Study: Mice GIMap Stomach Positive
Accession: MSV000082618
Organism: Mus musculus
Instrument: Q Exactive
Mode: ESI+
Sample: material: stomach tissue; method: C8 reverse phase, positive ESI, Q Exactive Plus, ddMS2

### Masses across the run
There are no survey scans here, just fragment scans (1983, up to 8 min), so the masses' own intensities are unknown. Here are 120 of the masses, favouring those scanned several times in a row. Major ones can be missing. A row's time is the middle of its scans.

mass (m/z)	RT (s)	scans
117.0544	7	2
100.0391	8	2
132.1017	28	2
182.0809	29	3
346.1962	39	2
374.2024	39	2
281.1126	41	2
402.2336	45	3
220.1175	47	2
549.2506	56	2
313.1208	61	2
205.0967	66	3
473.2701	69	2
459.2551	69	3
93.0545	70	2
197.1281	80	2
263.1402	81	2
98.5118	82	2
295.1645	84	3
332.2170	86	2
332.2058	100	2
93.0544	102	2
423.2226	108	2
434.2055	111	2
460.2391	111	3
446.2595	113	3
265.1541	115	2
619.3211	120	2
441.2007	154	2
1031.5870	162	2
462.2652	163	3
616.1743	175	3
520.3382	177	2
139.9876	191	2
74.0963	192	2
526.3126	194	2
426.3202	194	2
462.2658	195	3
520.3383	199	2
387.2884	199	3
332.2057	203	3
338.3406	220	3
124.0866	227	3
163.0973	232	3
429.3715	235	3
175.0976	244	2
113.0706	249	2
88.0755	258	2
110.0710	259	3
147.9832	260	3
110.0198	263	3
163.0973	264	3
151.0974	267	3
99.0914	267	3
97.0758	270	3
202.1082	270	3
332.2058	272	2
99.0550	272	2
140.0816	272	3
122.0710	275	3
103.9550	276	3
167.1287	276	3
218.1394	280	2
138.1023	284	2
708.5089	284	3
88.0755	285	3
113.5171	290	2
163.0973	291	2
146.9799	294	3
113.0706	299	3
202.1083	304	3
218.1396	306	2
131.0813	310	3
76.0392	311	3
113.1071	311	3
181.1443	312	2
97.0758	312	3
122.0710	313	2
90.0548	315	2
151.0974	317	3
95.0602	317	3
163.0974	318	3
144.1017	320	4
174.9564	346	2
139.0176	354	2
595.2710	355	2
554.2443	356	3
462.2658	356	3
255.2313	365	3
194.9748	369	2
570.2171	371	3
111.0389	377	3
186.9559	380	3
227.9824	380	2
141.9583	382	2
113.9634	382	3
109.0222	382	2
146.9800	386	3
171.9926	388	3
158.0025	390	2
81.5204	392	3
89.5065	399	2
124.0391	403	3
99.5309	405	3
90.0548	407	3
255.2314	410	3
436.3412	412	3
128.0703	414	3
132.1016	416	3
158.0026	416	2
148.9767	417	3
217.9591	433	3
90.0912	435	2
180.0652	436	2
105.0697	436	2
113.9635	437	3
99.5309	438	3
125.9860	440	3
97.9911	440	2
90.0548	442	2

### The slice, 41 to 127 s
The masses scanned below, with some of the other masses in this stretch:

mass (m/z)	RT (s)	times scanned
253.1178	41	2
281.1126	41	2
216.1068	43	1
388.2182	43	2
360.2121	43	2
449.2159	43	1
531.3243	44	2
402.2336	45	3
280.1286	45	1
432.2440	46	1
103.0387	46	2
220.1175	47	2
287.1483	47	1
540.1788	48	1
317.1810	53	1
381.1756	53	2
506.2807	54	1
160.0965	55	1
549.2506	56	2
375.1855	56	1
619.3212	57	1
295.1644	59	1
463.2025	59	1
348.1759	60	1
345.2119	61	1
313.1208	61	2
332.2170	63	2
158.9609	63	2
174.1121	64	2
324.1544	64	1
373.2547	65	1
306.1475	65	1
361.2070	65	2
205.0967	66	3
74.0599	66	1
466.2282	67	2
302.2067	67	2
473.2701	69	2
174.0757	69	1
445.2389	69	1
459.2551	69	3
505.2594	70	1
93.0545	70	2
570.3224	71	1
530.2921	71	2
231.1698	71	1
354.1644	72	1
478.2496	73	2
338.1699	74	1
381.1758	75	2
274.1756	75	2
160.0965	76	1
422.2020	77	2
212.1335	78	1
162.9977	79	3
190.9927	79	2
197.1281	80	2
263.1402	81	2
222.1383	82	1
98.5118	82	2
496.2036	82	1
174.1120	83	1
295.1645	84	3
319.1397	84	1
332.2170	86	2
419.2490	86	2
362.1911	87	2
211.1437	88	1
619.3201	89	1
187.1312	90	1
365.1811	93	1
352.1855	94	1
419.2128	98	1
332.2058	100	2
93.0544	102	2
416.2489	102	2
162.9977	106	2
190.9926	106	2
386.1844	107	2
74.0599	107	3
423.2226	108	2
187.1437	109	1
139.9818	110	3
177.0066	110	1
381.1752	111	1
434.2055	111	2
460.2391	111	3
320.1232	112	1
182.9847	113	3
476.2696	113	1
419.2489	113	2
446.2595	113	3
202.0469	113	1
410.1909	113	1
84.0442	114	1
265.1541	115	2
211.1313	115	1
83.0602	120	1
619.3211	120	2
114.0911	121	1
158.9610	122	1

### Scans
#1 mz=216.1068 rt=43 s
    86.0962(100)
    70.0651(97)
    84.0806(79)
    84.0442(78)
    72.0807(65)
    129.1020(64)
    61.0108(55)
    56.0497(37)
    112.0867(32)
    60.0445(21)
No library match. No confident formula. Small ions: 86.0962 C5H12N+, 84.0806 C5H10N+, 84.0442 C4H6NO+, 72.0807 C4H10N+, 70.0651 C4H8N+, 60.0445 C2H6NO+, 56.0497 C3H6N+. Often a marker: 86.0962 (leucine or isoleucine immonium), 84.0806 (lysine or pipecolate immonium), 84.0442 (glutamate or glutamine fragment); isomers are possible.

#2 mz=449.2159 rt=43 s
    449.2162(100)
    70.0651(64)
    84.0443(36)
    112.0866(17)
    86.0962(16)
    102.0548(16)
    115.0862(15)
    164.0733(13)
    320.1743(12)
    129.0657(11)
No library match. Candidate ion formulas, none certain: C25H29N4O4+, score 0.23. Mass differences fit C5H7NO3 to 320.1743. Small ions: 129.0657 C5H9N2O2+, 115.0862 C5H11N2O+, 112.0866 C5H10N3+, 102.0548 C4H8NO2+, 86.0962 C5H12N+, 84.0443 C4H6NO+, 70.0651 C4H8N+. Often a marker: 86.0962 (leucine or isoleucine immonium), 84.0443 (glutamate or glutamine fragment), 70.0651 (proline immonium); isomers are possible.

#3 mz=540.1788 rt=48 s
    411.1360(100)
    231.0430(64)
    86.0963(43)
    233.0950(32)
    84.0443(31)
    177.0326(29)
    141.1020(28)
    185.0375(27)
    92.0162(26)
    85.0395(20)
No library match. Candidate ion formulas, none certain: C27H30N3O7S+, score 0.27. Mass differences fit C5H7NO3 to 411.1360. Small ions: 141.1020 C7H13N2O+, 86.0963 C5H12N+, 85.0395 C3H5N2O+, 84.0443 C4H6NO+. Often a marker: 86.0963 (leucine or isoleucine immonium), 84.0443 (glutamate or glutamine fragment); isomers are possible.

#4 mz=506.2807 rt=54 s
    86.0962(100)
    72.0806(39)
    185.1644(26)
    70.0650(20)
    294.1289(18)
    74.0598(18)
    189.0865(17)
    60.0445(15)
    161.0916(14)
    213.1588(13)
Best ion formula, uncertain: C21H40N5O9+.
Annotated peaks: m/z 294.1289 C10H20N3O7+ | m/z 213.1588 C11H21N2O2+ | m/z 189.0865 C7H13N2O4+ | m/z 185.1644 C10H21N2O+ | m/z 161.0916 C6H13N2O3+ | m/z 86.0962 C5H12N+ | m/z 74.0598 C3H8NO+ | m/z 72.0806 C4H10N+ | m/z 70.0650 C4H8N+ | m/z 60.0445 C2H6NO+

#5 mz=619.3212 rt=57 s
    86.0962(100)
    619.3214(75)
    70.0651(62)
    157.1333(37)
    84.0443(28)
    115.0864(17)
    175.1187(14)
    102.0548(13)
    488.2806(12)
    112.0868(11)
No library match. No confident formula. Small ions: 157.1333 C8H17N2O+, 115.0864 C5H11N2O+, 112.0868 C5H10N3+, 102.0548 C4H8NO2+, 86.0962 C5H12N+, 84.0443 C4H6NO+, 70.0651 C4H8N+. Often a marker: 86.0962 (leucine or isoleucine immonium), 84.0443 (glutamate or glutamine fragment), 70.0651 (proline immonium); isomers are possible.

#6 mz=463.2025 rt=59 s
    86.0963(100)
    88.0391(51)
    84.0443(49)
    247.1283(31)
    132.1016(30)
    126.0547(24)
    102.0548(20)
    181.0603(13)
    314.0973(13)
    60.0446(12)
Likely formula C18H30N4O10 ([M+H]+, ion C18H31N4O10+). Likely class: Polypeptides.
Annotated peaks: m/z 314.0973 C12H16N3O7+ loss of C6H15NO3 | m/z 247.1283 C10H19N2O5+ | m/z 181.0603 C8H9N2O3+ | m/z 132.1016 C6H14NO2+ | m/z 126.0547 C6H8NO2+ | m/z 102.0548 C4H8NO2+ | m/z 88.0391 C3H6NO2+ | m/z 86.0963 C5H12N+ | m/z 84.0443 C4H6NO+ | m/z 60.0446 C2H6NO+
Ranked candidates for C18H30N4O10 [M+H]+: 0.12 Asp-Leu-Thr-Asp, CC(C)CC(NC(=O)C(N)CC(=O)O)C(=O)NC(C(=O)NC(CC(=O)O)C(=O)O)C(C)O | 0.09 CC(C)CC(N)C(=O)NC(CC(=O)O)C(=O)NC(C(=O)NC(CC(=O)O)C(=O)O)C(C)O (in silico) | 0.79 not listed

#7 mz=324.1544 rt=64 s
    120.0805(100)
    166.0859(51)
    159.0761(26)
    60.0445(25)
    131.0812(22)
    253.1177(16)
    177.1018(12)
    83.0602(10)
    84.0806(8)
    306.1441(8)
Likely Ala-Ser-Phe, CC(N)C(=O)NC(CO)C(=O)NC(Cc1ccccc1)C(=O)O or a close isomer (C15H21N3O5, [M+H]+). Likely class: Polypeptides.
Annotated peaks: m/z 306.1441 C15H20N3O4+ loss of H2O | m/z 253.1177 C12H17N2O4+ loss of C3H5NO | m/z 177.1018 C10H13N2O+ loss of C5H9NO4 | m/z 166.0859 C9H12NO2+ loss of C6H10N2O3 | m/z 159.0761 C6H11N2O3+ loss of C9H11NO2 | m/z 131.0812 C5H11N2O2+ loss of C10H11NO3 | m/z 120.0805 C8H10N+ | m/z 84.0806 C5H10N+ | m/z 83.0602 C4H7N2+ | m/z 60.0445 C2H6NO+

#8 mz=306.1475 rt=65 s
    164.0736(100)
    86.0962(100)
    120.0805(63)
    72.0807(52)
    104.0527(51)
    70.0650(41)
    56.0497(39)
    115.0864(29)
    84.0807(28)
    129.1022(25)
Likely formula C12H23N3O4S ([M+H]+, ion C12H24N3O4S+). Likely class: Carboxylic acids and derivatives.
Annotated peaks: m/z 164.0736 C6H14NO2S+ loss of C6H10N2O2 | m/z 129.1022 C6H13N2O+ loss of C6H11NO3S | m/z 120.0805 C8H10N+ | m/z 115.0864 C5H11N2O+ loss of C7H13NO3S | m/z 104.0527 C4H10NS+ | m/z 86.0962 C5H12N+ | m/z 84.0807 C5H10N+ | m/z 72.0807 C4H10N+ | m/z 70.0650 C4H8N+ | m/z 56.0497 C3H6N+

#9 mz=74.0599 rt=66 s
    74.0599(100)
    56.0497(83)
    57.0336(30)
Tentatively Aminoacetone, CC(=O)CN (C3H7NO, [M+H]+).
Annotated peaks: m/z 74.0599 C3H8NO+ (precursor) | m/z 57.0336 C3H5O+ loss of NH3 | m/z 56.0497 C3H6N+ loss of H2O
Ranked candidates for C3H7NO [M+H]+: 0.52 Aminoacetone, CC(=O)CN | 0.48 not listed

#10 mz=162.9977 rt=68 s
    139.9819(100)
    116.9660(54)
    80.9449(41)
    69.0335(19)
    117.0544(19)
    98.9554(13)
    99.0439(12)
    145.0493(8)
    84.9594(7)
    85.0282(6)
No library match. No confident formula.

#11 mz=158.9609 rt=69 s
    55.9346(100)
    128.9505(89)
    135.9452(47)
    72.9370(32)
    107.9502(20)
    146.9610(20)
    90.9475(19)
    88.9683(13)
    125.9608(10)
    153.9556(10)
Likely inorganic or metal-containing ion.

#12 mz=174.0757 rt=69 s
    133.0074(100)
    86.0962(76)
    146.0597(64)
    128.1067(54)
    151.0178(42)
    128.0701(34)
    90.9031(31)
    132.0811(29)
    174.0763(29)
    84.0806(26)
Best ion formula, uncertain: C7H12NO4+.

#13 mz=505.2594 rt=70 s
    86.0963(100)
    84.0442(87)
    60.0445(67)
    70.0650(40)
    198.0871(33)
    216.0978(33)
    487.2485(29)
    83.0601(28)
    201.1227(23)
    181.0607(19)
Likely formula C20H36N6O9 ([M+H]+, ion C20H37N6O9+). A better scan would help confirm this.
Annotated peaks: m/z 487.2485 C20H35N6O8+ loss of H2O | m/z 216.0978 C8H14N3O4+ | m/z 201.1227 C9H17N2O3+ | m/z 198.0871 C8H12N3O3+ | m/z 181.0607 C8H9N2O3+ | m/z 86.0963 C5H12N+ | m/z 84.0442 C4H6NO+ | m/z 83.0601 C4H7N2+ | m/z 70.0650 C4H8N+ | m/z 60.0445 C2H6NO+
Ranked candidates for C20H36N6O9 [M+H]+: 0.12 CC(C)CC(NC(=O)C(C)NC(=O)C(CO)NC(=O)C(CO)NC(=O)C(N)CCC(N)=O)C(=O)O (in silico) | 0.88 not listed

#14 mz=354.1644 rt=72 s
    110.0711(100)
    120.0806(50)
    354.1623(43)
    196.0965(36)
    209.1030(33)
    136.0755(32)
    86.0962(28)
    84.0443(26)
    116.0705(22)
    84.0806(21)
Best ion formula, uncertain: C16H24N3O6+. A better scan would help confirm this.
Annotated peaks: m/z 354.1623 C16H24N3O6+ (precursor) | m/z 196.0965 C10H14NO3+ loss of C6H10N2O3 | m/z 136.0755 C8H10NO+ | m/z 120.0806 C8H10N+ | m/z 116.0705 C5H10NO2+ | m/z 110.0711 C5H8N3+ | m/z 86.0962 C5H12N+ | m/z 84.0806 C5H10N+ | m/z 84.0443 C4H6NO+
Ranked candidates for C16H23N3O6 [M+H]+: 0.45 Ser-Thr-Phe, CC(O)C(NC(=O)C(N)CO)C(=O)NC(Cc1ccccc1)C(=O)O | 0.55 not listed

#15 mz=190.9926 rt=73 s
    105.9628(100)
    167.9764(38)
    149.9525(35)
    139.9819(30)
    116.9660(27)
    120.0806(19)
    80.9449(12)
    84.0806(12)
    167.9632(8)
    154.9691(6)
Likely inorganic or metal-containing ion.

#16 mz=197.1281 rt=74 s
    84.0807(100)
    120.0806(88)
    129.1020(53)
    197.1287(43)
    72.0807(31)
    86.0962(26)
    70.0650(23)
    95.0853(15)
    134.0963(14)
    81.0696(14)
Best ion formula, uncertain: C10H17N2O2+.
Annotated peaks: m/z 197.1287 C10H17N2O2+ (precursor) | m/z 134.0963 C9H12N+ loss of CH5NO2 | m/z 129.1020 C6H13N2O+ loss of C4H4O | m/z 120.0806 C8H10N+ loss of C2H7NO2 | m/z 95.0853 C7H11+ loss of C3H6N2O2 | m/z 86.0962 C5H12N+ loss of C5H5NO2 | m/z 84.0807 C5H10N+ loss of C5H7NO2 | m/z 81.0696 C6H9+ loss of C4H8N2O2 | m/z 72.0807 C4H10N+ loss of C6H7NO2 | m/z 70.0650 C4H8N+ loss of C6H9NO2

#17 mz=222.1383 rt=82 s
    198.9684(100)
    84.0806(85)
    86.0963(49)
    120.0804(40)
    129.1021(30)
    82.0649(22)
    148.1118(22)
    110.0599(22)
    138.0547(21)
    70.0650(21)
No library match. No confident formula. Small ions: 129.1021 C6H13N2O+, 86.0963 C5H12N+, 84.0806 C5H10N+, 70.0650 C4H8N+. Often a marker: 86.0963 (leucine or isoleucine immonium), 84.0806 (lysine or pipecolate immonium), 70.0650 (proline immonium); isomers are possible.

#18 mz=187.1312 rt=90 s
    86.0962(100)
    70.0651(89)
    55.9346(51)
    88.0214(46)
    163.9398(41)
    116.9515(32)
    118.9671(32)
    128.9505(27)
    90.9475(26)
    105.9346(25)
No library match. No confident formula.

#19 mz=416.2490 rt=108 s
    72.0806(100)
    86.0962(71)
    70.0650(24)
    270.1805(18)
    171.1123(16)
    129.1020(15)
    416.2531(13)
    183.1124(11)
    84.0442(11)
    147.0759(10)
[M+H]+ of C18H33N5O6; a weak lead is CCC(C)C(N)C(=O)NCC(=O)NC(C(=O)NC(C)C(=O)NCC(=O)O)C(C)C or something close to it. Likely class: Polypeptides.
Annotated peaks: m/z 416.2531 C18H34N5O6+ (precursor) | m/z 270.1805 C13H24N3O3+ loss of C5H10N2O3 | m/z 183.1124 C9H15N2O2+ | m/z 171.1123 C8H15N2O2+ | m/z 147.0759 C5H11N2O3+ | m/z 129.1020 C6H13N2O+ | m/z 86.0962 C5H12N+ | m/z 84.0442 C4H6NO+ | m/z 72.0806 C4H10N+ | m/z 70.0650 C4H8N+

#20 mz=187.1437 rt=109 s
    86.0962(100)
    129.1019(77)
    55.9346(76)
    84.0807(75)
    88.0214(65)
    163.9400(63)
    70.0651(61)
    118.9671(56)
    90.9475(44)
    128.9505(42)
Best ion formula, uncertain: C9H19N2O2+. Some main peaks are unassigned, so the spectrum may be mixed.

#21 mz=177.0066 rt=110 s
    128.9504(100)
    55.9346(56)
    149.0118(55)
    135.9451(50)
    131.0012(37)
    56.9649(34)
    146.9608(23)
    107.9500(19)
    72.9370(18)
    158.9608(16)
Likely inorganic or metal-containing ion.

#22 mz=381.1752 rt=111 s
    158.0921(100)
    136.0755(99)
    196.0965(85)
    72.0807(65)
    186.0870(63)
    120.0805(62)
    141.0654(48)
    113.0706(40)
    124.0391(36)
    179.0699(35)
Best ion formula, uncertain: C17H25N4O6+. A better scan would help confirm this.
Annotated peaks: m/z 196.0965 C10H14NO3+ loss of C7H11N3O3 | m/z 186.0870 C7H12N3O3+ loss of C10H13NO3 | m/z 179.0699 C10H11O3+ | m/z 158.0921 C6H12N3O2+ | m/z 141.0654 C6H9N2O2+ | m/z 136.0755 C8H10NO+ | m/z 124.0391 C6H6NO2+ | m/z 120.0805 C8H10N+ | m/z 113.0706 C5H9N2O+ | m/z 72.0807 C4H10N+
Ranked candidates for C17H24N4O6 [M+H]+: 0.48 Gln-Ser-Phe, NC(=O)CCC(N)C(=O)NC(CO)C(=O)NC(Cc1ccccc1)C(=O)O | 0.52 not listed

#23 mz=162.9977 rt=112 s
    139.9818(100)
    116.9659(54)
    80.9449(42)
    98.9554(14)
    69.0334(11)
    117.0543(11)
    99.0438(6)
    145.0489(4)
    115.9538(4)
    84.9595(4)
Likely inorganic or metal-containing ion. A better scan would help confirm this.

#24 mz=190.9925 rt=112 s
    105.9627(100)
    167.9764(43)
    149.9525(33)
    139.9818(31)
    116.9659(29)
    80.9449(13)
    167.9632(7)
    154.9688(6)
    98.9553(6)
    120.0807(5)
Likely inorganic or metal-containing ion.

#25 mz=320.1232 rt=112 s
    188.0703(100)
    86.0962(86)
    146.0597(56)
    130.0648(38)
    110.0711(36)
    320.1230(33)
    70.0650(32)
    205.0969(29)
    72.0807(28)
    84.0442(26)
[M+H]+ of C15H17N3O5; a weak lead is aspartyltryptophan, NC(CC(=O)O)C(=O)NC(Cc1c[nH]c2ccccc12)C(=O)O or something close to it. Likely class: Carboxylic acids and derivatives.
Annotated peaks: m/z 320.1230 C15H18N3O5+ (precursor) | m/z 205.0969 C11H13N2O2+ loss of C4H5NO3 | m/z 188.0703 C11H10NO2+ loss of C4H8N2O3 | m/z 146.0597 C9H8NO+ loss of C6H10N2O4 | m/z 130.0648 C9H8N+ loss of C6H10N2O5 | m/z 110.0711 C5H8N3+ | m/z 86.0962 C5H12N+ | m/z 84.0442 C4H6NO+ | m/z 72.0807 C4H10N+ | m/z 70.0650 C4H8N+

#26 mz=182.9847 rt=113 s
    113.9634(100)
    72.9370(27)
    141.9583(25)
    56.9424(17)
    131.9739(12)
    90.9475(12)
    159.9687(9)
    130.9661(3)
Likely inorganic or metal-containing ion.

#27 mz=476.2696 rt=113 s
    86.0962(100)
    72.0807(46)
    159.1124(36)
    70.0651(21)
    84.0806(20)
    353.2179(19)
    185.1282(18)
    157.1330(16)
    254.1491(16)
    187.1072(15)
Best ion formula, uncertain: C20H38N5O8+.
Annotated peaks: m/z 353.2179 C17H29N4O4+ loss of C3H9NO4 | m/z 254.1491 C12H20N3O3+ | m/z 187.1072 C8H15N2O3+ | m/z 185.1282 C9H17N2O2+ | m/z 159.1124 C7H15N2O2+ | m/z 157.1330 C8H17N2O+ | m/z 86.0962 C5H12N+ | m/z 84.0806 C5H10N+ | m/z 72.0807 C4H10N+ | m/z 70.0651 C4H8N+

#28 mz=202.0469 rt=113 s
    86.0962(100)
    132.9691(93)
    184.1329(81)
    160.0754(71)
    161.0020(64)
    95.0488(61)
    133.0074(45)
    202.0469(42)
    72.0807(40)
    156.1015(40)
The ion is C9H9NNaO3+. Another ion of the same compound would help confirm this. Some main peaks are unassigned, so the spectrum may be mixed.

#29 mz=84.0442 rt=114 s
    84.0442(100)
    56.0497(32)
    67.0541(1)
Likely formula C4H5NO ([M+H]+, ion C4H6NO+).
Annotated peaks: m/z 84.0442 C4H6NO+ (precursor) | m/z 56.0497 C3H6N+ loss of CO

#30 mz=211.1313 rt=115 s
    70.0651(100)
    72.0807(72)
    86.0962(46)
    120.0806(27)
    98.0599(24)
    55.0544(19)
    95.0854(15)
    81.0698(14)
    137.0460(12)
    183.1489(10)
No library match. No confident formula. Small ions: 95.0854 C7H11+, 86.0962 C5H12N+, 81.0698 C6H9+, 72.0807 C4H10N+, 55.0544 C4H7+. Often a marker: 86.0962 (leucine or isoleucine immonium); isomers are possible.

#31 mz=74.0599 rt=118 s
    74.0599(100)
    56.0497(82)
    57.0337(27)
Tentatively Aminoacetone, CC(=O)CN (C3H7NO, [M+H]+).
Annotated peaks: m/z 74.0599 C3H8NO+ (precursor) | m/z 57.0337 C3H5O+ loss of NH3 | m/z 56.0497 C3H6N+ loss of H2O
Ranked candidates for C3H7NO [M+H]+: 0.52 Aminoacetone, CC(=O)CN | 0.48 not listed

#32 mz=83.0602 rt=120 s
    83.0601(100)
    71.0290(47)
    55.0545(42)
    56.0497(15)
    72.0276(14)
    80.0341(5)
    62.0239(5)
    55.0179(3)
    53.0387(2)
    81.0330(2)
Likely formula C4H6N2 ([M+H]+, ion C4H7N2+).

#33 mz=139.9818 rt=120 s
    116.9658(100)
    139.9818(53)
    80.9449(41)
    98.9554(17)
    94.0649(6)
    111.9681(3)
Likely inorganic or metal-containing ion.

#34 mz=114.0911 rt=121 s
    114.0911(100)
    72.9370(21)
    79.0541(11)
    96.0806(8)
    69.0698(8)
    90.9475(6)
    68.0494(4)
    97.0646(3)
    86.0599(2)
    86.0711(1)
Tentatively Caprolactam, OC1=NCCCCC1 (C6H11NO, [M+H]+).
Annotated peaks: m/z 114.0911 C6H12NO+ (precursor) | m/z 97.0646 C6H9O+ loss of NH3 | m/z 96.0806 C6H10N+ loss of H2O | m/z 86.0599 C4H8NO+ loss of C2H4 | m/z 79.0541 C6H7+ loss of H2O + NH3 | m/z 69.0698 C5H9+ loss of CH3NO | m/z 68.0494 C4H6N+ loss of C2H6O
Ranked candidates: 0.53 Caprolactam, OC1=NCCCCC1 as [M+H]+ | 0.04 Aminocaproic acid, NCCCCCC(=O)O as [M+H-H2O]+ | 0.43 not listed

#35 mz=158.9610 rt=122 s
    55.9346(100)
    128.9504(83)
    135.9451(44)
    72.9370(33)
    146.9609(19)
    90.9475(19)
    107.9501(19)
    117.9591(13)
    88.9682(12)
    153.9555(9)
Likely inorganic or metal-containing ion.

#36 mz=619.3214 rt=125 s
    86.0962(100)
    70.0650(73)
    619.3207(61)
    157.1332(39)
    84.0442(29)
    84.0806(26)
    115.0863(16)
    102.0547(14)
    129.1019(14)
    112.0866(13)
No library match. No confident formula. Small ions: 157.1332 C8H17N2O+, 129.1019 C6H13N2O+, 115.0863 C5H11N2O+, 112.0866 C5H10N3+, 102.0547 C4H8NO2+, 86.0962 C5H12N+, 84.0806 C5H10N+, 84.0442 C4H6NO+, 70.0650 C4H8N+. Often a marker: 86.0962 (leucine or isoleucine immonium), 84.0806 (lysine or pipecolate immonium), 84.0442 (glutamate or glutamine fragment); isomers are possible.

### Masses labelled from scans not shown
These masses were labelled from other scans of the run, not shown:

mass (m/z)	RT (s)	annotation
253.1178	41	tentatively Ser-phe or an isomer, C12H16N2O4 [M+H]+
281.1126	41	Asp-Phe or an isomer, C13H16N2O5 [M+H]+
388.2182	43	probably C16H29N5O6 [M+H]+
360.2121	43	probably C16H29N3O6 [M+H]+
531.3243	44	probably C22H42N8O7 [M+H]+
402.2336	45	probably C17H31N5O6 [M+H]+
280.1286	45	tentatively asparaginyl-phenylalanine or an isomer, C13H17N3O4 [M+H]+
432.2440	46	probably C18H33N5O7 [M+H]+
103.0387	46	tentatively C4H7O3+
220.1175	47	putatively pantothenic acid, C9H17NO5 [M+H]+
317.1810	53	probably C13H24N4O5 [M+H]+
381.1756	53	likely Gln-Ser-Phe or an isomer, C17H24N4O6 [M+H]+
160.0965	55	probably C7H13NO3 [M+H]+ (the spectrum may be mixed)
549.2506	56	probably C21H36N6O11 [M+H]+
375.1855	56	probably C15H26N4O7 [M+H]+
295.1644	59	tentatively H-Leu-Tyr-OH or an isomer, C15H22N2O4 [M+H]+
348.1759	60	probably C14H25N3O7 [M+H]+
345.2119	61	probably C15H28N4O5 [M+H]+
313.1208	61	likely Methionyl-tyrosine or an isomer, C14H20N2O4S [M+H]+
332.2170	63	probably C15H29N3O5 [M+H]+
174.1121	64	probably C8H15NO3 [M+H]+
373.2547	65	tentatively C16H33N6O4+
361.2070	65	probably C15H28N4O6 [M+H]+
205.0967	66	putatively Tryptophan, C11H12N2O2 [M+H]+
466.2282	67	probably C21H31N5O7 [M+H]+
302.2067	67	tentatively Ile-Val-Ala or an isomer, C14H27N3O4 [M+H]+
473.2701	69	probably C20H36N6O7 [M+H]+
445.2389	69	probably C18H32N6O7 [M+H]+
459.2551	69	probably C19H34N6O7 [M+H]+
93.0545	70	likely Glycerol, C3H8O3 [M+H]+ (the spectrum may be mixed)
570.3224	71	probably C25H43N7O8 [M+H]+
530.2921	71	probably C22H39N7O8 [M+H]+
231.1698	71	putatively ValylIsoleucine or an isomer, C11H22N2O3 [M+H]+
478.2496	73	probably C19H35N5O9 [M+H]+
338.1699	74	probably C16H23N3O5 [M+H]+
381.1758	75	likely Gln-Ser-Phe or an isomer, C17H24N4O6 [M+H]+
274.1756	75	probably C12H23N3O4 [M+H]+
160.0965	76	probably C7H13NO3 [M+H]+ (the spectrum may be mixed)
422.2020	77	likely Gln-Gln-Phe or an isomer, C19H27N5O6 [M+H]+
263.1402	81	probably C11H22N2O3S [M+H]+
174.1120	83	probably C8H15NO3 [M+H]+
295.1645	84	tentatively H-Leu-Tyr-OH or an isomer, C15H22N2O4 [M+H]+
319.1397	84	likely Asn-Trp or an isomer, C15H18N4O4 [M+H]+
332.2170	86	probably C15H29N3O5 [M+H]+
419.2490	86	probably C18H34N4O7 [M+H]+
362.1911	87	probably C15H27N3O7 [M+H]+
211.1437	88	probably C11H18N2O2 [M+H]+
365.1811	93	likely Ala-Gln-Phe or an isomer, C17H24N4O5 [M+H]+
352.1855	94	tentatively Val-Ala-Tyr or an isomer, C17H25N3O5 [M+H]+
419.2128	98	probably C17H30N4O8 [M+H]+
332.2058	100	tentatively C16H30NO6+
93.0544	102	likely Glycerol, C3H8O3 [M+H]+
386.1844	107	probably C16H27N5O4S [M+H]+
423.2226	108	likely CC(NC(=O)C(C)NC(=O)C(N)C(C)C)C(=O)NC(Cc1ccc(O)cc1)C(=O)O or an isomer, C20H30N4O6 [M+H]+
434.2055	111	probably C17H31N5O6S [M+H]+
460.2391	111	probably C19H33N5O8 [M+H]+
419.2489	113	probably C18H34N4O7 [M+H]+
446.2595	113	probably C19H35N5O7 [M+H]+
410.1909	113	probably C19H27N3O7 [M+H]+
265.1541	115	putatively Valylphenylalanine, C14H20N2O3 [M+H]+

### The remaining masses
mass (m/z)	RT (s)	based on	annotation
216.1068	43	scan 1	no label
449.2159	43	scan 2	no label
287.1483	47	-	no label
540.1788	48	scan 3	no label
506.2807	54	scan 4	tentatively C21H40N5O9+
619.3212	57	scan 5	no label
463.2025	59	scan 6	probably C18H30N4O10 [M+H]+
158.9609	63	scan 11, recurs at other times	probably an inorganic or metal-containing ion (perhaps background, or a peak's tail)
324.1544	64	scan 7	likely Ala-Ser-Phe or an isomer, C15H21N3O5 [M+H]+
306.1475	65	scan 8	probably C12H23N3O4S [M+H]+
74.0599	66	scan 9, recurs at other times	tentatively Aminoacetone, C3H7NO [M+H]+ (perhaps background, or a peak's tail)
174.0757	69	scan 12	tentatively C7H12NO4+
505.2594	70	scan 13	probably C20H36N6O9 [M+H]+
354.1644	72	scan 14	tentatively C16H24N3O6+
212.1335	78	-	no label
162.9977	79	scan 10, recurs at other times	no label (perhaps background, or a peak's tail)
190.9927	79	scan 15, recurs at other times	probably an inorganic or metal-containing ion (perhaps background, or a peak's tail)
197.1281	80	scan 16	tentatively C10H17N2O2+
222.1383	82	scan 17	no label
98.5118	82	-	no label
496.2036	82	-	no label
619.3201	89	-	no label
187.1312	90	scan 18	no label
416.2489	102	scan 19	tentatively CCC(C)C(N)C(=O)NCC(=O)NC(C(=O)NC(C)C(=O)NCC(=O)O)C(C)C or an isomer, C18H33N5O6 [M+H]+
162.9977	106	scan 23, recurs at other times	probably an inorganic or metal-containing ion (perhaps background, or a peak's tail)
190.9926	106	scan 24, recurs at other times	probably an inorganic or metal-containing ion (perhaps background, or a peak's tail)
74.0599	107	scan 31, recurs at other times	tentatively Aminoacetone, C3H7NO [M+H]+ (perhaps background, or a peak's tail)
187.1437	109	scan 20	tentatively C9H19N2O2+ (the spectrum may be mixed)
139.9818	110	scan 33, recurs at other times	probably an inorganic or metal-containing ion (perhaps background, or a peak's tail)
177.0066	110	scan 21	probably an inorganic or metal-containing ion
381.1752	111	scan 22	tentatively C17H25N4O6+
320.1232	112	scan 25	tentatively aspartyltryptophan or an isomer, C15H17N3O5 [M+H]+
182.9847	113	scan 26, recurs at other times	probably an inorganic or metal-containing ion (perhaps background, or a peak's tail)
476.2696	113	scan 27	tentatively C20H38N5O8+
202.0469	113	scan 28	probably C9H9NNaO3+ (the spectrum may be mixed)
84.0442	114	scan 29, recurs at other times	probably C4H5NO [M+H]+ (perhaps background, or a peak's tail)
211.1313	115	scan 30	no label
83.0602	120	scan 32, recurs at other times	probably C4H6N2 [M+H]+ (perhaps background, or a peak's tail)
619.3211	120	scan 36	no label
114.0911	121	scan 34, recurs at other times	tentatively Caprolactam, C6H11NO [M+H]+, usually a lab contaminant (perhaps background, or a peak's tail)
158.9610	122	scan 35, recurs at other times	probably an inorganic or metal-containing ion (perhaps background, or a peak's tail)